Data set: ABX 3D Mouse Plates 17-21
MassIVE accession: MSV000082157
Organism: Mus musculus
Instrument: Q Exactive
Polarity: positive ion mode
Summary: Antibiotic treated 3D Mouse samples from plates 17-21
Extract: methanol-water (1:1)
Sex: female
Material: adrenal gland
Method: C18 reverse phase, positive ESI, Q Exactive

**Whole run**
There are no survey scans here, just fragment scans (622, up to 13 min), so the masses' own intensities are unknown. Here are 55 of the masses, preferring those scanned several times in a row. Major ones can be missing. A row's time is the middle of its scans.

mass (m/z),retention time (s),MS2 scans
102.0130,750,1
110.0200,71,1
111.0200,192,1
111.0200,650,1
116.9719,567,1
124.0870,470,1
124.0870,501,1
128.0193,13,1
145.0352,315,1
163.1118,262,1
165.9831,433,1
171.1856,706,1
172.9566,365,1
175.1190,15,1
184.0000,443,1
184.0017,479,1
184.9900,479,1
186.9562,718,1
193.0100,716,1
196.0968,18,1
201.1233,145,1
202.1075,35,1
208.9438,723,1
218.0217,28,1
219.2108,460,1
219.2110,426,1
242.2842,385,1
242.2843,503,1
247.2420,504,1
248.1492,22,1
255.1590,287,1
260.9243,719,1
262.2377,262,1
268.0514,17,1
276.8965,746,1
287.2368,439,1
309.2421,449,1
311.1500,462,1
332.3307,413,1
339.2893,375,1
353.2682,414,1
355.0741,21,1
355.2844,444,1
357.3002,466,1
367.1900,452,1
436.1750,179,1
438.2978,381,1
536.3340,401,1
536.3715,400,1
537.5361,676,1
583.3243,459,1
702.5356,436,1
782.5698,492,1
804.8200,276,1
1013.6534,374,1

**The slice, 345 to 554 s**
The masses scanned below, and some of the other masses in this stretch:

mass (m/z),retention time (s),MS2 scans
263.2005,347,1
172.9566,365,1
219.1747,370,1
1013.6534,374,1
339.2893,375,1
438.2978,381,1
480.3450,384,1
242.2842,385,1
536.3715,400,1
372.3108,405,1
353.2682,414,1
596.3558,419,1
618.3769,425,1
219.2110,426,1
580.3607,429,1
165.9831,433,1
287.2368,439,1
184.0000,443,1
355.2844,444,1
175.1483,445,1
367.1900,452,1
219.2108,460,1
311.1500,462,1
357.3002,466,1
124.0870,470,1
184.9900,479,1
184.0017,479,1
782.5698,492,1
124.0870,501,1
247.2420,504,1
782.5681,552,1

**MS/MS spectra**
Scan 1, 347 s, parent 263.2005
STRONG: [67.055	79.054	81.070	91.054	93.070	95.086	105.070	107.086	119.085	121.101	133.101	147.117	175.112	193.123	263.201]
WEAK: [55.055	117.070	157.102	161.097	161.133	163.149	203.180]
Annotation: Ion formula C17H27O2+; adduct and structure open. Estimated probability 1.00.
Annotated peaks: 55.055: C4H7+ | 67.055: C5H7+ | 79.054: C6H7+ | 81.070: C6H9+ | 91.054: C7H7+ | 93.070: C7H9+ | 95.086: C7H11+ | 105.070: C8H9+ | 107.086: C8H11+ | 117.070: C9H9+ | 119.085: C9H11+ | 121.101: C9H13+ | 133.101: C10H13+ | 147.117: C11H15+ | 161.097: C11H13O+ | 161.133: C12H17+ | 163.149: C12H19+ | 175.112: C12H15O+ | 193.123: C12H17O2+ | 203.180: C15H23+ | 263.201: precursor

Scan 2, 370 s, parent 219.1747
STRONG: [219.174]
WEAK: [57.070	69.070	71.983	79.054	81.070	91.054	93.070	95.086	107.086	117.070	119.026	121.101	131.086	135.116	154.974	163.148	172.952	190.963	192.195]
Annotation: Ion formula C15H23O+; adduct and structure open. Estimated probability 1.00.
Possible structures for C15H22O [M+H]+ (probability): beta-Sinensal, C=CC(=C)CCC=C(C)CCC=C(C)C=O, p=0.14 | CC1CCCC(C)(C)C2=CC(C=O)=CCC21, p=0.04 | other, p=0.82
Annotated peaks: 57.070: C4H9+ | 69.070: C5H9+ | 79.054: C6H7+ | 81.070: C6H9+ | 91.054: C7H7+ | 93.070: C7H9+ | 95.086: C7H11+ | 107.086: C8H11+ | 117.070: C9H9+ | 121.101: C9H13+ | 131.086: C10H11+ | 163.148: C12H19+ | 219.174: precursor

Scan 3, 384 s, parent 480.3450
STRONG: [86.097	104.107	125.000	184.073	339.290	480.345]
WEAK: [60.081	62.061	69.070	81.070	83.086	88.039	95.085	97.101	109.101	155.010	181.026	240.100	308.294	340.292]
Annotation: Ion C24H51NO6P+, likely [M+H]+ of C24H50NO6P; structure open. Estimated probability 0.98. Likely class: Glycerophospholipids.
Annotated peaks: 60.081: C3H10N+ | 62.061: C2H8NO+ | 69.070: C5H9+ | 83.086: C6H11+ | 86.097: C5H12N+ | 88.039: C3H6NO2+ | 95.085: C7H11+ | 104.107: C5H14NO+ | 109.101: C8H13+ | 125.000: C2H6O4P+ | 155.010: C3H8O5P+ | 181.026: C5H10O5P+ | 184.073: C5H15NO4P+ | 240.100: C8H19NO5P+ | 339.290: C21H39O3+ | 480.345: precursor

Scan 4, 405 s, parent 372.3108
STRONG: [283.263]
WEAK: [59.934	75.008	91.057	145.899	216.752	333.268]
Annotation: Ion formula C21H42NO4+; adduct and structure open. Estimated probability 0.98.
Annotated peaks: 75.008: C2H3O3+ | 283.263: C18H35O2+

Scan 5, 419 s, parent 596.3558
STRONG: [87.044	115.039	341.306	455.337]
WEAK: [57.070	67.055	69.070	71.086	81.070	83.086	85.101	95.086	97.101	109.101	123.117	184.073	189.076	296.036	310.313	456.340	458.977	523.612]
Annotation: Ion formula C28H55NO10P+; adduct and structure open. Estimated probability 1.00. Likely class: Glycerophospholipids.
Annotated peaks: 57.070: C4H9+ | 71.086: C5H11+ | 81.070: C6H9+ | 83.086: C6H11+ | 85.101: C6H13+ | 87.044: C4H7O2+ | 95.086: C7H11+ | 97.101: C7H13+ | 109.101: C8H13+ | 115.039: C5H7O3+ | 123.117: C9H15+ | 184.073: C5H15NO4P+ | 189.076: C8H13O5+ | 341.306: C21H41O3+ | 455.337: C26H47O6+

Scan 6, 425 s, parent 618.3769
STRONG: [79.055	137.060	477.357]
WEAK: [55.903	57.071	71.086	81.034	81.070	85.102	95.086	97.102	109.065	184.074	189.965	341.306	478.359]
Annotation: Ion formula C31H57NO9P+; adduct and structure open. Estimated probability 0.91. Likely class: Glycerophospholipids.
Annotated peaks: 57.071: C4H9+ | 71.086: C5H11+ | 79.055: C6H7+ | 81.034: C5H5O+ | 81.070: C6H9+ | 85.102: C6H13+ | 95.086: C7H11+ | 97.102: C7H13+ | 109.065: C7H9O+ | 137.060: C8H9O2+ | 184.074: C5H15NO4P+ | 341.306: C21H41O3+ | 477.357: C29H49O5+

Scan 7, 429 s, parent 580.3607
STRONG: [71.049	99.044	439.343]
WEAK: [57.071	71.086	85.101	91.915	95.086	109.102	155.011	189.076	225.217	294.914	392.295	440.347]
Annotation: Ion formula C28H55NO9P+; adduct and structure open. Estimated probability 1.00. Likely class: Glycerophospholipids.
Annotated peaks: 57.071: C4H9+ | 71.049: C4H7O+ | 71.086: C5H11+ | 85.101: C6H13+ | 95.086: C7H11+ | 99.044: C5H7O2+ | 109.102: C8H13+ | 155.011: C3H8O5P+ | 189.076: C8H13O5+ | 439.343: C26H47O5+

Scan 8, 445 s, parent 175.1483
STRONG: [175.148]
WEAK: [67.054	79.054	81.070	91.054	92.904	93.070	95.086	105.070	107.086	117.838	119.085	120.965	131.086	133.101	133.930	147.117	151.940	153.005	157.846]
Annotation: Ion formula C13H19+; adduct and structure open. Estimated probability 1.00.
Annotated peaks: 67.054: C5H7+ | 79.054: C6H7+ | 81.070: C6H9+ | 91.054: C7H7+ | 93.070: C7H9+ | 95.086: C7H11+ | 105.070: C8H9+ | 107.086: C8H11+ | 119.085: C9H11+ | 131.086: C10H11+ | 133.101: C10H13+ | 147.117: C11H15+ | 175.148: precursor

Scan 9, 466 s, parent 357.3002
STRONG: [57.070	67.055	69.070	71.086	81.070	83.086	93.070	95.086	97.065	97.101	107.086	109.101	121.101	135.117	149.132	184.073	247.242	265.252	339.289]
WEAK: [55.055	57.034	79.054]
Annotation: Lipid MG 18:1 (C21H40O4, [M+H]+), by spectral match. Belongs to monoacylglycerol.
Annotated peaks: 55.055: C4H7+ | 57.034: C3H5O+ | 57.070: C4H9+ | 67.055: C5H7+ | 69.070: C5H9+ | 71.086: C5H11+ | 79.054: C6H7+ | 81.070: C6H9+ | 83.086: C6H11+ | 93.070: C7H9+ | 95.086: C7H11+ | 97.065: C6H9O+ | 97.101: C7H13+ | 107.086: C8H11+ | 109.101: C8H13+ | 121.101: C9H13+ | 135.117: C10H15+ | 149.132: C11H17+ | 247.242: C18H31+ | 265.252: C18H33O+ | 339.289: C21H39O3+

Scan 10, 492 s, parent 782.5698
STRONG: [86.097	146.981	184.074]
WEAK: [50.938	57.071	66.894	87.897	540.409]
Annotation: Ion formula C42H82NNaO8P+; adduct and structure open. Estimated probability 0.95. Likely class: Glycerophospholipids.
Annotated peaks: 57.071: C4H9+ | 86.097: C5H12N+ | 146.981: C2H5NaO4P+

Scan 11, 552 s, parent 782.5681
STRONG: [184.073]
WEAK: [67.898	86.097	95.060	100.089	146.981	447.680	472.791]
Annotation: Ion formula C42H82NNaO8P+; adduct and structure open. Estimated probability 0.95. Likely class: Glycerophospholipids.
Annotated peaks: 86.097: C5H12N+ | 146.981: C2H5NaO4P+

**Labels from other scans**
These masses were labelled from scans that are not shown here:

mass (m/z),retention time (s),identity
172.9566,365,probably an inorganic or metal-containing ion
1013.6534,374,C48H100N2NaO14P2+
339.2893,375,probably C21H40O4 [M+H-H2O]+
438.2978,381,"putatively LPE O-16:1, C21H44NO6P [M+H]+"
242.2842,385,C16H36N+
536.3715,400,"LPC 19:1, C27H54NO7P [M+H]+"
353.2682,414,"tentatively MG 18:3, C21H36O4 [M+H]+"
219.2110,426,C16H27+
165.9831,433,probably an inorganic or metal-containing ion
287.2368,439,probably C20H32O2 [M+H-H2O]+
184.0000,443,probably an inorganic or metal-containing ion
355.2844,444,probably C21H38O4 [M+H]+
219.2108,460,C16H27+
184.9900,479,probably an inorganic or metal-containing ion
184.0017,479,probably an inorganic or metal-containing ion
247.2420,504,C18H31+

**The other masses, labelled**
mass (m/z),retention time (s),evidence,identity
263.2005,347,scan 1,C17H27O2+
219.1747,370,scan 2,C15H23O+
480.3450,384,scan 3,probably C24H50NO6P [M+H]+
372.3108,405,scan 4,C21H42NO4+
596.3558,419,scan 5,C28H55NO10P+
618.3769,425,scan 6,C31H57NO9P+
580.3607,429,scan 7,C28H55NO9P+
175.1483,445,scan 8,C13H19+
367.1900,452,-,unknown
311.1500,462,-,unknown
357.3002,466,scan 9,"putatively MG 18:1, C21H40O4 [M+H]+"
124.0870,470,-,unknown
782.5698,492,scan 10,C42H82NNaO8P+
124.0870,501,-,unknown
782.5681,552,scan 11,C42H82NNaO8P+